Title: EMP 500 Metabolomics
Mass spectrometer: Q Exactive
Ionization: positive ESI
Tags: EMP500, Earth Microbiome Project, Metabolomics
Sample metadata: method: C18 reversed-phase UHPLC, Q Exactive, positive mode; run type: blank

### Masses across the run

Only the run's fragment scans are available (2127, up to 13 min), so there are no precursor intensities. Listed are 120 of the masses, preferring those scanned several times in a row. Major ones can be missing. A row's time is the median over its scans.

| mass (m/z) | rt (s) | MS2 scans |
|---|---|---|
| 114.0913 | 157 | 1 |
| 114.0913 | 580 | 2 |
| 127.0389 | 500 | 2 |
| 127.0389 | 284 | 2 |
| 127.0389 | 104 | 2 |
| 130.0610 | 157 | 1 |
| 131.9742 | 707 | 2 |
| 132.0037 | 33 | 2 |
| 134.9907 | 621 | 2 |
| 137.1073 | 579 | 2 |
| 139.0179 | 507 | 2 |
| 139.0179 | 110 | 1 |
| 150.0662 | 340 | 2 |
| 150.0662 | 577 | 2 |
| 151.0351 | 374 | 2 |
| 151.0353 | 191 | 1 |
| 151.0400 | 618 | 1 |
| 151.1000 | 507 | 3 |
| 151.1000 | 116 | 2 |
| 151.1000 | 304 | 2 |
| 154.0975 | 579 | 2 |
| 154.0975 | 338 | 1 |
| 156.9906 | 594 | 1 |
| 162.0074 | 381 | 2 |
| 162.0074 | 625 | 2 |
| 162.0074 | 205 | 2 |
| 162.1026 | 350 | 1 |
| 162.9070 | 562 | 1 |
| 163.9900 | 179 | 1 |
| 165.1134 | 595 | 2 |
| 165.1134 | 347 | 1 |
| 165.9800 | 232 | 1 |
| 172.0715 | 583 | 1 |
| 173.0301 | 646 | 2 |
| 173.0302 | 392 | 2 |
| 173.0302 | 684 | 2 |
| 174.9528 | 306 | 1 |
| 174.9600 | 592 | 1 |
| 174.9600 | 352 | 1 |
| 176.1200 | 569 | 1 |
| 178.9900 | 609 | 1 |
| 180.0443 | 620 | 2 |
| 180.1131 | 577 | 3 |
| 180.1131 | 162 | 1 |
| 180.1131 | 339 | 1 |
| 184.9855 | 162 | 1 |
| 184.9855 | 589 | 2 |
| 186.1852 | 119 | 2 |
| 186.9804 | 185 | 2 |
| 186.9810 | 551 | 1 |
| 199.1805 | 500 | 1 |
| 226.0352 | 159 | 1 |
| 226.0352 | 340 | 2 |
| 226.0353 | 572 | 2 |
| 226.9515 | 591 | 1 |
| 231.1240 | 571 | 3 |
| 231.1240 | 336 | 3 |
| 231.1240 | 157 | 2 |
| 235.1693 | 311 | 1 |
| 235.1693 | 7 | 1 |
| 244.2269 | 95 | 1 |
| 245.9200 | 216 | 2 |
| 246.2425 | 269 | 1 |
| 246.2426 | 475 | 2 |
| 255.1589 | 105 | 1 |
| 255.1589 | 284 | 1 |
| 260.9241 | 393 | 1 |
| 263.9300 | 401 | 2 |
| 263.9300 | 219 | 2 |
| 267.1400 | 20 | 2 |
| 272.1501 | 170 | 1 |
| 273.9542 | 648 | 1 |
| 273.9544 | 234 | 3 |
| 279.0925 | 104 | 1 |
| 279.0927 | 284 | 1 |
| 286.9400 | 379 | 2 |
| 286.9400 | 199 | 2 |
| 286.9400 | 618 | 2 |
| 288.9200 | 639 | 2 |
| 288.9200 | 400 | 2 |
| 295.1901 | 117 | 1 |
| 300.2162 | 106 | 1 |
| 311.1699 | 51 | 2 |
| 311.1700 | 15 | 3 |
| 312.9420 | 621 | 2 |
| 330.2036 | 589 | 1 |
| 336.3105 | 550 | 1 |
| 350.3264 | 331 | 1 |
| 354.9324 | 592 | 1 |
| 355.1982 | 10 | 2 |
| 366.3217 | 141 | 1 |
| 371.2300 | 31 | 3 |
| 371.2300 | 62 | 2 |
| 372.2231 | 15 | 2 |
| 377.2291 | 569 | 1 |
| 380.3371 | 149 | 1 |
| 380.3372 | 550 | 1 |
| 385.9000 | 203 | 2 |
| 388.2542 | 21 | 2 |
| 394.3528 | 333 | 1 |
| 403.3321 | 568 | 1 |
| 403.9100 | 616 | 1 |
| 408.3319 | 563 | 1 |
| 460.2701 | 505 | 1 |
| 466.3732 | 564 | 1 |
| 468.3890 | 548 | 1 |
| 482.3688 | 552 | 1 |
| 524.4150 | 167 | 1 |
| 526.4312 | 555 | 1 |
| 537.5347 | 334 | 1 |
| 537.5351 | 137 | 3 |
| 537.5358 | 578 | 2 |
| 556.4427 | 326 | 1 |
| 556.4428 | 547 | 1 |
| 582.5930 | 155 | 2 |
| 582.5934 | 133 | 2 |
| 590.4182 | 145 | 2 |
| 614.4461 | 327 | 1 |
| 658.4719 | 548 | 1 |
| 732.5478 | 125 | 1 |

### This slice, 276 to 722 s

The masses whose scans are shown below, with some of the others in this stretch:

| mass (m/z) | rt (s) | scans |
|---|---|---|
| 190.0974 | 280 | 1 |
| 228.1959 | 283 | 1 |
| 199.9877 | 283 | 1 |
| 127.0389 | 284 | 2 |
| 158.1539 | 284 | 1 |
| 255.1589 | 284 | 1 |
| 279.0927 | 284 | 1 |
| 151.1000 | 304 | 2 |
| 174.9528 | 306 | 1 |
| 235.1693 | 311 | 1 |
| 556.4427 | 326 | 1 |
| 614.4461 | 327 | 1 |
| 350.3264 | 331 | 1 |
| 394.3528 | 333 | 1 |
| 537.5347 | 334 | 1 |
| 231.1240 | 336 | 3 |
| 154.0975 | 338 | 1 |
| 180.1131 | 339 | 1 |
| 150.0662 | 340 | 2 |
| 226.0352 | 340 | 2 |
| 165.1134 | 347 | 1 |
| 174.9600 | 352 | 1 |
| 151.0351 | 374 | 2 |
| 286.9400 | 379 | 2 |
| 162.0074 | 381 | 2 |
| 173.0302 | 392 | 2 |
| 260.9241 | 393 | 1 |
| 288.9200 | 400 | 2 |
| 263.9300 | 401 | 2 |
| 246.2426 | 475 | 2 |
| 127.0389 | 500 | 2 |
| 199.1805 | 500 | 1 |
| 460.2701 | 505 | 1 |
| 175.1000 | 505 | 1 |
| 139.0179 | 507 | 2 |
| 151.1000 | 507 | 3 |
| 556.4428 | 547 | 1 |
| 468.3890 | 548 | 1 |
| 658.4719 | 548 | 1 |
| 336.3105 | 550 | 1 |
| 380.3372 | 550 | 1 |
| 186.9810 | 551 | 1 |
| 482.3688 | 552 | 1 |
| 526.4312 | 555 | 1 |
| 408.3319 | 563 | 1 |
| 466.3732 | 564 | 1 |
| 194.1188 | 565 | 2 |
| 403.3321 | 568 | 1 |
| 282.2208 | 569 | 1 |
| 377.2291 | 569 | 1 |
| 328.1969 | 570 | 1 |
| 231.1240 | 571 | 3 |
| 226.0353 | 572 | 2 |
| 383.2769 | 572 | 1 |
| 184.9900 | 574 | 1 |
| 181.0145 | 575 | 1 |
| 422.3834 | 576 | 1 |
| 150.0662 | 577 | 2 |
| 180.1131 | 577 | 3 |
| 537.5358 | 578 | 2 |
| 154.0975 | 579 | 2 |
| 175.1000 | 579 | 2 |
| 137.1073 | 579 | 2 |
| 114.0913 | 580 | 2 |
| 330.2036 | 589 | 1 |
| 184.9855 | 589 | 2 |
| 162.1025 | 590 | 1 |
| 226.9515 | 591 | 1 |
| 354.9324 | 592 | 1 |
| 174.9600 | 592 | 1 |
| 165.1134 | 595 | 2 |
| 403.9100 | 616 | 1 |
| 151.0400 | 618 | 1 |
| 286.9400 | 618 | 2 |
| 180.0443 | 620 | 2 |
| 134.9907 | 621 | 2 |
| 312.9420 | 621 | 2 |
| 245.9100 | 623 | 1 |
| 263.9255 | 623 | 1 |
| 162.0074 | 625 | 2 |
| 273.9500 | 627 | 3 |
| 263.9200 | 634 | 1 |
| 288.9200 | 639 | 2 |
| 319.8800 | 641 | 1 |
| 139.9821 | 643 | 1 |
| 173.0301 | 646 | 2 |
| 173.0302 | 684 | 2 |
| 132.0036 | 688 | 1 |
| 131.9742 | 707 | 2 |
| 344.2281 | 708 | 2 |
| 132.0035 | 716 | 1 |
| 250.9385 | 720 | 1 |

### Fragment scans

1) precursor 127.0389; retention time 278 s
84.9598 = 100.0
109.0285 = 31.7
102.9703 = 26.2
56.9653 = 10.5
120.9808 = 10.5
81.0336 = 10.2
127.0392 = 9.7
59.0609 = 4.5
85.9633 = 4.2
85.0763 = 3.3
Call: Best ion formula, uncertain: C6H7O3+. Some main peaks are unassigned, so the spectrum may be mixed.

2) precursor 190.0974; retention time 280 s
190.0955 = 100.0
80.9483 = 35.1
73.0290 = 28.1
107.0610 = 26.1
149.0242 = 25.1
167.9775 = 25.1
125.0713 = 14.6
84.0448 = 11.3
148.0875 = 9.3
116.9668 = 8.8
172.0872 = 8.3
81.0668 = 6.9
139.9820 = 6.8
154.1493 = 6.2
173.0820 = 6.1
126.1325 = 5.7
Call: Neutral losses: H2O to 172.0872, C2H2O to 148.0875. By mass alone: 84.0448 C4H6NO+. No formula scored well. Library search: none.

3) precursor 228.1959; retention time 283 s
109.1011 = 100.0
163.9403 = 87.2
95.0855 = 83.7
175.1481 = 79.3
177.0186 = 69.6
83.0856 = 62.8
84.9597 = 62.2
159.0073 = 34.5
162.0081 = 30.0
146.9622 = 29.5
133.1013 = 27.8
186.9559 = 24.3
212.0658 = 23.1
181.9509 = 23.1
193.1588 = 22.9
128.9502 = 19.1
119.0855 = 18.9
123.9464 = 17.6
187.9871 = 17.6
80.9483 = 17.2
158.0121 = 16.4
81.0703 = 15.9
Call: Composition C13H26NO2+; not identified further. A better scan would help confirm this.

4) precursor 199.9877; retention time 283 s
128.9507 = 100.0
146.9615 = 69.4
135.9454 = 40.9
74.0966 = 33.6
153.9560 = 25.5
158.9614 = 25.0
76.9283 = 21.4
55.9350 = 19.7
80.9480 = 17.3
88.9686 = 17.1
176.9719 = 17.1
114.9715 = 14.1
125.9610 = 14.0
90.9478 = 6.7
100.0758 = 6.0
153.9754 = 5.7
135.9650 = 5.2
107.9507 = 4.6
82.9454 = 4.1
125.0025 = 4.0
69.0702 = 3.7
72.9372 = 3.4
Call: Likely inorganic or metal-containing ion.

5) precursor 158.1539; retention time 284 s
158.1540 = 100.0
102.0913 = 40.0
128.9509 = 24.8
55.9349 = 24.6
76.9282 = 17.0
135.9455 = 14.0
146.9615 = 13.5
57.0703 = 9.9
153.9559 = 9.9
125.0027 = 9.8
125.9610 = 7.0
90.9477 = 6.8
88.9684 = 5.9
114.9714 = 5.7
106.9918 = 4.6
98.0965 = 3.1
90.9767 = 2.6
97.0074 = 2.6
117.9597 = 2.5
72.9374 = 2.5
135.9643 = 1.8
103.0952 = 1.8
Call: Ion C9H20NO+, likely [M+H]+ of C9H19NO; structure open.

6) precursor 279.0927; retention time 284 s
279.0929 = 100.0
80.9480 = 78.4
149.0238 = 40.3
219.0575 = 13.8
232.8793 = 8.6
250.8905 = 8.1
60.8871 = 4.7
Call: Composition C18H16OP+; not identified further. Some main peaks are unassigned, so the spectrum may be mixed.

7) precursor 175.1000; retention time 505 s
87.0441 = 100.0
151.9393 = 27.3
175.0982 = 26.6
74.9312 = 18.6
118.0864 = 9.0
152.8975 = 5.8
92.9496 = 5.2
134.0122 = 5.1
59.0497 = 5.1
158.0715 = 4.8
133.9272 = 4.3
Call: No formula scored well. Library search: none.

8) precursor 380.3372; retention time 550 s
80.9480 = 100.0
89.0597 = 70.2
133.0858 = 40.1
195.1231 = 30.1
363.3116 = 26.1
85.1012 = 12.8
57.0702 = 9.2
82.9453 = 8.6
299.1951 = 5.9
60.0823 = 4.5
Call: Composition C20H46NO5+; not identified further.
Assigned peaks: 57.0702 C4H9+; 85.1012 C6H13+; 195.1231 C8H19O5+ loss of C12H27N; 363.3116 C20H43O5+ loss of NH3

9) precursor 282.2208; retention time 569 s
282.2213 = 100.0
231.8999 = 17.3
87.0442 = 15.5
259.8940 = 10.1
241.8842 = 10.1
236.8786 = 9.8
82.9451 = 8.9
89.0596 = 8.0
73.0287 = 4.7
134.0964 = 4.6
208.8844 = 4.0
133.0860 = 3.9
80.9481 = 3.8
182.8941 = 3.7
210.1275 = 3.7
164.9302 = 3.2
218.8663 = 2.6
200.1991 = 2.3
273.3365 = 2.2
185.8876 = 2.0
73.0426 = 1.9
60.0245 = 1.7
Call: By mass alone: 134.0964 C9H12N+, 73.0287 C3H5O2+. No formula scored well. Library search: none.

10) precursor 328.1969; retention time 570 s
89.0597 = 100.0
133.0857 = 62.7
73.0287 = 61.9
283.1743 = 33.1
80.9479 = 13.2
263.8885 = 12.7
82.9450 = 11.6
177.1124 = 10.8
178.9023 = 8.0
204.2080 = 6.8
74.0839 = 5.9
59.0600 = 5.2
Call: Tentatively O=COCCOCCOCCOCCOCCOCCO or a related isomer (C13H26O8, [M+NH4]+).
Assigned peaks: 73.0287 C3H5O2+; 89.0597 C4H9O2+; 133.0857 C6H13O3+ loss of C7H17NO5; 177.1124 C8H17O4+ loss of C5H13NO4; 283.1743 C12H27O7+ loss of CH3NO
Candidates for C13H26O8 [M+NH4]+, with the chance of each: O=COCCOCCOCCOCCOCCOCCO (43%); other (57%)

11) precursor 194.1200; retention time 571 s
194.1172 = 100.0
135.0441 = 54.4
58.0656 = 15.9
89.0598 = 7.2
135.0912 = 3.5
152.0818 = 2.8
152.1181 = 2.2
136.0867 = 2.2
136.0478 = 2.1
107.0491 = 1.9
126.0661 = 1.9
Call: Ion C11H16NO2+, likely [M+H]+ of C11H15NO2; structure open.
Assigned peaks: 58.0656 C3H8N+ loss of C8H8O2; 135.0441 C8H7O2+ loss of C3H9N; 194.1172 C11H16NO2+ precursor

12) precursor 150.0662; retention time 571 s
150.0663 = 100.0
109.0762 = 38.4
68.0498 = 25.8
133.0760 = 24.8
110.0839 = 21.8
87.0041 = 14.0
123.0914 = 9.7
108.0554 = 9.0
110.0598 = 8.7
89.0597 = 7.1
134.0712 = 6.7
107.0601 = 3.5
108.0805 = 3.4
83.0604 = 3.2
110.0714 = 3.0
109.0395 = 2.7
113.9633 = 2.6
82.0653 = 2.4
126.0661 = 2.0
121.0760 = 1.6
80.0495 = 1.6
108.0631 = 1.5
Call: Best ion formula, uncertain: C7H8N3O+.

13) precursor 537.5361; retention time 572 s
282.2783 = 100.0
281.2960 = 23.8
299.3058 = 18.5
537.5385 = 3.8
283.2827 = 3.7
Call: Tentatively N-[2-(hexadecanoylamino)ethyl]hexadecanamide, CCCCCCCCCCCCCCCC(=O)NCCNC(=O)CCCCCCCCCCCCCCC or a related isomer (C34H68N2O2, [M+H]+).
Assigned peaks: 281.2960 C18H37N2+; 282.2783 C18H36NO+; 299.3058 C18H39N2O+; 537.5385 C34H69N2O2+ precursor
Candidates for C34H68N2O2 [M+H]+, with the chance of each: N-[2-(hexadecanoylamino)ethyl]hexadecanamide, CCCCCCCCCCCCCCCC(=O)NCCNC(=O)CCCCCCCCCCCCCCC (39%); other (61%)

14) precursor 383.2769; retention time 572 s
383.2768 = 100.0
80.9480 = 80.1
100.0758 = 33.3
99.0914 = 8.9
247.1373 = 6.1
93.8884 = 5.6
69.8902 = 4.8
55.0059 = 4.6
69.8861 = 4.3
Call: Composition C20H40NaO5+; not identified further. Another ion of the same compound would help confirm this. Some main peaks are unassigned, so the spectrum may be mixed.

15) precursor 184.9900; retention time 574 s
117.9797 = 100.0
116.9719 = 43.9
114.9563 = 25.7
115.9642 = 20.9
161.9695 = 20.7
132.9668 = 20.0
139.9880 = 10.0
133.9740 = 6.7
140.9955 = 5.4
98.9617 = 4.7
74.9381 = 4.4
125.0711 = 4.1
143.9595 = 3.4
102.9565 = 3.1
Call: Likely inorganic or metal-containing ion.

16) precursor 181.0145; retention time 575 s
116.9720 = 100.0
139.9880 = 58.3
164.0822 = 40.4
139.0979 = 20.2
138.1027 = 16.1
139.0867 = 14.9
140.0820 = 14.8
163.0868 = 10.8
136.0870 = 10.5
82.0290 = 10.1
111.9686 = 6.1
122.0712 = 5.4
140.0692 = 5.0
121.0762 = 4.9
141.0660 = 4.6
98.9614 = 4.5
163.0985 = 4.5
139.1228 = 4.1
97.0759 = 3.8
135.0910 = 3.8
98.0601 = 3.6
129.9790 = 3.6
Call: Reads as nickel adduct ion (NiC6H9N3+).

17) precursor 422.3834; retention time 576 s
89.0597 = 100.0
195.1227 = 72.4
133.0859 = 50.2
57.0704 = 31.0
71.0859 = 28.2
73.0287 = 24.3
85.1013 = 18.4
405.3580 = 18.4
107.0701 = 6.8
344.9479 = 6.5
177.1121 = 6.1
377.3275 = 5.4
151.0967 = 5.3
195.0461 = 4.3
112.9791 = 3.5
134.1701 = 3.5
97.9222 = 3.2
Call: Tentatively 2-[2-[2-(2-pentadecoxyethoxy)ethoxy]ethoxy]ethanol, CCCCCCCCCCCCCCCOCCOCCOCCOCCO or a related isomer (C23H48O5, [M+NH4]+).
Assigned peaks: 57.0704 C4H9+; 71.0859 C5H11+; 73.0287 C3H5O2+; 85.1013 C6H13+; 107.0701 C4H11O3+; 151.0967 C6H15O4+; 195.1227 C8H19O5+; 377.3275 C21H45O5+ loss of C2H7N; 405.3580 C23H49O5+ loss of NH3

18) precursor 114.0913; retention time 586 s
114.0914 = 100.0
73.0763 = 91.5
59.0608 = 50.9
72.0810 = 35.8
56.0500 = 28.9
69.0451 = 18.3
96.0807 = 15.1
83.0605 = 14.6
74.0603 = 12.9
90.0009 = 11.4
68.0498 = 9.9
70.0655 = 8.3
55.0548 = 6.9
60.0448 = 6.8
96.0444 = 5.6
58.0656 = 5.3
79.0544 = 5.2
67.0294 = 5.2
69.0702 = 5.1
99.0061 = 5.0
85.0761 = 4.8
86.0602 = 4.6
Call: Ion C6H12NO+, likely [M+H]+ of C6H11NO; structure open.

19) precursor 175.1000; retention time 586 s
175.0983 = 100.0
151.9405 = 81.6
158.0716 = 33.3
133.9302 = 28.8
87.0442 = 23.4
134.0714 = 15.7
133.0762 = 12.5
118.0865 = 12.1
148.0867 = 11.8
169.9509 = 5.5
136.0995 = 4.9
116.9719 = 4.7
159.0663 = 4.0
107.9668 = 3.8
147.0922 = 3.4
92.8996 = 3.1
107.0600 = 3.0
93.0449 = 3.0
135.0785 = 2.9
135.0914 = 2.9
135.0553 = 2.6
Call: No formula scored well. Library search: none.

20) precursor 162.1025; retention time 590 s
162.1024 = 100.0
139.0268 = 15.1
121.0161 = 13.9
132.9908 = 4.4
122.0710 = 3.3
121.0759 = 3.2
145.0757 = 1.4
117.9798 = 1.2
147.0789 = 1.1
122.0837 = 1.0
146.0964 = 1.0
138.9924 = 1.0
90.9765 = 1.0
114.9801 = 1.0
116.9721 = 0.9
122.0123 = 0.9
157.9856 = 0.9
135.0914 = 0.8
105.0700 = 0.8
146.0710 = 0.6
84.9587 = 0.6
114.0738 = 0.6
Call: Best ion formula, uncertain: C9H12N3+. The call may need more than this one scan.

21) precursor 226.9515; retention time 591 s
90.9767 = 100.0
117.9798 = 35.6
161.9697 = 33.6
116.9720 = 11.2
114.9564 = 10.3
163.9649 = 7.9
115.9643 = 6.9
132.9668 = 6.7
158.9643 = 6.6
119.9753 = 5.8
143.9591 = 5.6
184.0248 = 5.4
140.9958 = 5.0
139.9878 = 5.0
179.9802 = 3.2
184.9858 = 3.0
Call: Likely salt cluster ion.

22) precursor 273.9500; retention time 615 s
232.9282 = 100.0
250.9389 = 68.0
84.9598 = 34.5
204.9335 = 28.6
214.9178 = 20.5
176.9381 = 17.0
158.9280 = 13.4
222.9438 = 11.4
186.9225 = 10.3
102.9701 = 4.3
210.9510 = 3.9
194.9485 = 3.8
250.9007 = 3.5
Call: Likely inorganic or metal-containing ion.

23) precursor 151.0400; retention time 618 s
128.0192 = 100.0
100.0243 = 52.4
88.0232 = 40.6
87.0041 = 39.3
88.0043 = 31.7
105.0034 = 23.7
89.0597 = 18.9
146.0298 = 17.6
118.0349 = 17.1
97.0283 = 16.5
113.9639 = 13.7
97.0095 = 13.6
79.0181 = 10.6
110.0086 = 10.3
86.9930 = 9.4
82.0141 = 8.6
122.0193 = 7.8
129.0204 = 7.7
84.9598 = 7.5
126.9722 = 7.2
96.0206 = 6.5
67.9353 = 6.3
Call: Neutral losses: 3 H2O to 97.0095. By mass alone: 89.0597 C4H9O2+, 79.0181 C5H3O+. No formula scored well. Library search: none.

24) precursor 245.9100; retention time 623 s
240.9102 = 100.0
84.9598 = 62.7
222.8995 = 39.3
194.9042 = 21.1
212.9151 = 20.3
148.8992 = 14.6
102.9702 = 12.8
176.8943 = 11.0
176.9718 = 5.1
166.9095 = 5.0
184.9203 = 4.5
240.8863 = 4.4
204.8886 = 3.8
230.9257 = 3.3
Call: Likely inorganic or metal-containing ion.

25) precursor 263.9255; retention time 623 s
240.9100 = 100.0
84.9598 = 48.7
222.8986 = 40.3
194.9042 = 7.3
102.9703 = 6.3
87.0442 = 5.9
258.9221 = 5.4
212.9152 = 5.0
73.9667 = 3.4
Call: Likely inorganic or metal-containing ion.

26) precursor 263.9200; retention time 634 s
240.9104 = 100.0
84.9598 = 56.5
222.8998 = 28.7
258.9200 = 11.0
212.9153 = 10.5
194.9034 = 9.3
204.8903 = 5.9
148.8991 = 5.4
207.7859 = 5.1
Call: Likely inorganic or metal-containing ion.

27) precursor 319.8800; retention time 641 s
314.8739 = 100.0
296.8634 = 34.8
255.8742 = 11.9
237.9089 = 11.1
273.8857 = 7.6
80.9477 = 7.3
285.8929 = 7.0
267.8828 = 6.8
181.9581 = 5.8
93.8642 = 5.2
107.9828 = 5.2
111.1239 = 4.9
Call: Likely inorganic or metal-containing ion.

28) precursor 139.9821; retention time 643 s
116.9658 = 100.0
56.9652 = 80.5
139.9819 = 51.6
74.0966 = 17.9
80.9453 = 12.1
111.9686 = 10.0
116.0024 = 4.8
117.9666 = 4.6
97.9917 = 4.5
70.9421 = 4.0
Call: Likely inorganic or metal-containing ion.

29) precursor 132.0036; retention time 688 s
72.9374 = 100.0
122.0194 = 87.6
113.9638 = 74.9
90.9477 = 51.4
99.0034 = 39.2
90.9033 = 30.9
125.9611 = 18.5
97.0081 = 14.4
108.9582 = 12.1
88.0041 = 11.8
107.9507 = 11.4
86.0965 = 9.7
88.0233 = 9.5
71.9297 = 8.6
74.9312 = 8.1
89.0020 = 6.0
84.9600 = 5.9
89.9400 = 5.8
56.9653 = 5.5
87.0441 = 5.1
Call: No formula scored well. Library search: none.

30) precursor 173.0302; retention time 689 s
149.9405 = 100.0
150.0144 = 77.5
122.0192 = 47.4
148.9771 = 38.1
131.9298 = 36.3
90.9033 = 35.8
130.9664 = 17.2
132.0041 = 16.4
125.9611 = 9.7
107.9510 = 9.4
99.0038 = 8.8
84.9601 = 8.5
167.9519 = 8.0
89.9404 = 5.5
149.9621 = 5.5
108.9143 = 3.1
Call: Likely inorganic or metal-containing ion. A better scan would help confirm this.

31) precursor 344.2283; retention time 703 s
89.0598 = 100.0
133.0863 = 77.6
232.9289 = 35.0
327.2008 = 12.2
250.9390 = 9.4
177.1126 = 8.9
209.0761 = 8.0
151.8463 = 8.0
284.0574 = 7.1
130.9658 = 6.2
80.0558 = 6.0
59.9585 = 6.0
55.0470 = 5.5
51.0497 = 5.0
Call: Tentatively heptaethylene glycol, OCCOCCOCCOCCOCCOCCOCCO (C14H30O8, [M+NH4]+). Another ion of the same compound would help confirm this.
Assigned peaks: 89.0598 C4H9O2+; 133.0863 C6H13O3+; 177.1126 C8H17O4+; 327.2008 C14H31O8+ loss of NH3

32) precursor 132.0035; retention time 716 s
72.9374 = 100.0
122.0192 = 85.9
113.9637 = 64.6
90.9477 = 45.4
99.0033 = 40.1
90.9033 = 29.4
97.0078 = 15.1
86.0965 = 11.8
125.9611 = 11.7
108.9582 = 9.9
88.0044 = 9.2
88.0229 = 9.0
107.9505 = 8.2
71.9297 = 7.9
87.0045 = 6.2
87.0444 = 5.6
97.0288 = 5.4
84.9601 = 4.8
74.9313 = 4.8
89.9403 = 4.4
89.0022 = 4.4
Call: No formula scored well. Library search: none.

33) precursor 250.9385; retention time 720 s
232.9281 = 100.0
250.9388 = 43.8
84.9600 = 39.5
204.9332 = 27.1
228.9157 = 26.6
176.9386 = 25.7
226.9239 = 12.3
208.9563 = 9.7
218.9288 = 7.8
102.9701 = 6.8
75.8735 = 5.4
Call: Likely inorganic or metal-containing ion.

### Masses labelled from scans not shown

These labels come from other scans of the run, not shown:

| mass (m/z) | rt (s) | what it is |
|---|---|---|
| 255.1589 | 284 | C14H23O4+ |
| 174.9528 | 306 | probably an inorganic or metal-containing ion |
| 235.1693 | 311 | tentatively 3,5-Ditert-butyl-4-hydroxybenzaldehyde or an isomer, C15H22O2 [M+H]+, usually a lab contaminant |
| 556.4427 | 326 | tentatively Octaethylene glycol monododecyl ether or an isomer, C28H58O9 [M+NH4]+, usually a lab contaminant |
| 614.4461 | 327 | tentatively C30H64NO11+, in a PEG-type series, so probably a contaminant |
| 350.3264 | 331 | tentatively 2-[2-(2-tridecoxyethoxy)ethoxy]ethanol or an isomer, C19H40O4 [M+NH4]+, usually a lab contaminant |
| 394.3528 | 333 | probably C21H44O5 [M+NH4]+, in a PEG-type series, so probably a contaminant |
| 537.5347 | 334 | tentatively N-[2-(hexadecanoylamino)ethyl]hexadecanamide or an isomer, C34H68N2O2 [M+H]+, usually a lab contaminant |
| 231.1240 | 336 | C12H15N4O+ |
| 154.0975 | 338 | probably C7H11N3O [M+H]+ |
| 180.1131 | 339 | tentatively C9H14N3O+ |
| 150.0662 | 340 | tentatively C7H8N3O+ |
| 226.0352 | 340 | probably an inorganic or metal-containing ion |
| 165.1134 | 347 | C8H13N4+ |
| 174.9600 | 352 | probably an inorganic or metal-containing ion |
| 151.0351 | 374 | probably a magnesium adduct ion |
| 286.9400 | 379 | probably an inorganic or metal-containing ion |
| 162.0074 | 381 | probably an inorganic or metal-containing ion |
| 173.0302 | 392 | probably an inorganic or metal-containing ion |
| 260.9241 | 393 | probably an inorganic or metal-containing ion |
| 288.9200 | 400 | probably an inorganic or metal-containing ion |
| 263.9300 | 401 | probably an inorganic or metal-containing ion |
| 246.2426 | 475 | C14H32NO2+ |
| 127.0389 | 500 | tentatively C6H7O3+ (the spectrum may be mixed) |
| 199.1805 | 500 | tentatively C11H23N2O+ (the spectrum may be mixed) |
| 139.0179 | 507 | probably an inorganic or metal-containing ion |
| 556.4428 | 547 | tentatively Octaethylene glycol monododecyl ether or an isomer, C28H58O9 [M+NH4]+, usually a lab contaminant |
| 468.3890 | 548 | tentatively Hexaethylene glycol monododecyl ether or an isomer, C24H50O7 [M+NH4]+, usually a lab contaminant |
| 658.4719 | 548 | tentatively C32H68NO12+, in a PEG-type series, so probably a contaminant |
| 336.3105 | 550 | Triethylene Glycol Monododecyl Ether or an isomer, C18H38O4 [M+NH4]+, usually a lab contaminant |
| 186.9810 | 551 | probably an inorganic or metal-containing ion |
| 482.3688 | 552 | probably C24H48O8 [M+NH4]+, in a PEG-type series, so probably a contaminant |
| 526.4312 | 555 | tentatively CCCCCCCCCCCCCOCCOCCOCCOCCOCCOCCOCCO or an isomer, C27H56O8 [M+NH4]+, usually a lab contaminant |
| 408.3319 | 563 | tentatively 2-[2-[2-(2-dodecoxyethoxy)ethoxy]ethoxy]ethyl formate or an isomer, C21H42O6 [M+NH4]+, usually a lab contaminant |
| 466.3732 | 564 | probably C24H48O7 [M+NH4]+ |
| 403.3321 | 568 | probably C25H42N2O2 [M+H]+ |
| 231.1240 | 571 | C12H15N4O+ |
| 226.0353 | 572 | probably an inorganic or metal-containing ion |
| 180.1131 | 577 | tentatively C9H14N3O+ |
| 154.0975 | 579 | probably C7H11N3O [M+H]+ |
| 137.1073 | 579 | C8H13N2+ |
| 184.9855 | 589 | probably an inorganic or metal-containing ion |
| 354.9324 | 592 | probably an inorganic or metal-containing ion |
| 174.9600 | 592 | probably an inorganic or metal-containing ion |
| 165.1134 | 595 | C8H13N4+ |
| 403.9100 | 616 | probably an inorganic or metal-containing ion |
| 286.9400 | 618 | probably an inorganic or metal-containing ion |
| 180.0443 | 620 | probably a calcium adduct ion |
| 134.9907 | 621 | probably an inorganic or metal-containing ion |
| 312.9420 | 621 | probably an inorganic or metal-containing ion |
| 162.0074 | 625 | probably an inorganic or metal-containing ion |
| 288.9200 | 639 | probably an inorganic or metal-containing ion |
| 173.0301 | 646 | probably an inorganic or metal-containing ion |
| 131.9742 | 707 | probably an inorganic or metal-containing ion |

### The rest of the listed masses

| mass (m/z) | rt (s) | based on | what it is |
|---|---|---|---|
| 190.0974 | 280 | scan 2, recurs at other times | unassigned (perhaps background, or a peak's tail) |
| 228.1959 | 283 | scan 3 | probably C13H26NO2+ |
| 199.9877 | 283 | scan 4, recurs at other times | probably an inorganic or metal-containing ion (perhaps background, or a peak's tail) |
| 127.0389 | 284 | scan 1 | tentatively C6H7O3+ (the spectrum may be mixed) |
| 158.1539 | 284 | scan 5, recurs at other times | probably C9H19NO [M+H]+ (perhaps background, or a peak's tail) |
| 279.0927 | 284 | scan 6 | probably C18H16OP+ (the spectrum may be mixed) |
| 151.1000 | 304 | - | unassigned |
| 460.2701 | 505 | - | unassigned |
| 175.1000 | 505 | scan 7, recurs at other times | unassigned (perhaps background, or a peak's tail) |
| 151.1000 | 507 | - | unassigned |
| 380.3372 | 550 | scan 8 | C20H46NO5+, in a PEG-type series, so probably a contaminant |
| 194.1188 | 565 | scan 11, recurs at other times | probably C11H15NO2 [M+H]+ (perhaps background, or a peak's tail) |
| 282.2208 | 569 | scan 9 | unassigned |
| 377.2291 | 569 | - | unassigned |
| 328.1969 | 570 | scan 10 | tentatively O=COCCOCCOCCOCCOCCOCCO or an isomer, C13H26O8 [M+NH4]+, usually a lab contaminant |
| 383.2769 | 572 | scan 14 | probably C20H40NaO5+ (the spectrum may be mixed) |
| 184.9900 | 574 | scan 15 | probably an inorganic or metal-containing ion |
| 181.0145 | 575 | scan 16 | probably a nickel adduct ion |
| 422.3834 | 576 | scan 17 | tentatively 2-[2-[2-(2-pentadecoxyethoxy)ethoxy]ethoxy]ethanol or an isomer, C23H48O5 [M+NH4]+, usually a lab contaminant |
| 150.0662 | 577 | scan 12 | tentatively C7H8N3O+ |
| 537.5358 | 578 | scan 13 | tentatively N-[2-(hexadecanoylamino)ethyl]hexadecanamide or an isomer, C34H68N2O2 [M+H]+, usually a lab contaminant |
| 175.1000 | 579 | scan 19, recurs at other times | unassigned (perhaps background, or a peak's tail) |
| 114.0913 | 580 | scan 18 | probably C6H11NO [M+H]+ |
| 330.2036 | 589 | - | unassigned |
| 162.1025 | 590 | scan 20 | tentatively C9H12N3+ |
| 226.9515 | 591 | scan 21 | probably a salt cluster ion |
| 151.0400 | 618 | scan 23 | unassigned |
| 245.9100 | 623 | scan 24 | probably an inorganic or metal-containing ion |
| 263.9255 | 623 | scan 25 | probably an inorganic or metal-containing ion |
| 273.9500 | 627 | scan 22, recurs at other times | probably an inorganic or metal-containing ion (perhaps background, or a peak's tail) |
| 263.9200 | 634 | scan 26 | probably an inorganic or metal-containing ion |
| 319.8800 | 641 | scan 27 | probably an inorganic or metal-containing ion |
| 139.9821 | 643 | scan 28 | probably an inorganic or metal-containing ion |
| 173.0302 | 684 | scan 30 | probably an inorganic or metal-containing ion |
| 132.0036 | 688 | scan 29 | unassigned |
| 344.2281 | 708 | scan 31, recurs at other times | tentatively heptaethylene glycol, C14H30O8 [M+NH4]+, usually a lab contaminant (perhaps background, or a peak's tail) |
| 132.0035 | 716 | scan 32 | unassigned |
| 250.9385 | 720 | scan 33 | probably an inorganic or metal-containing ion |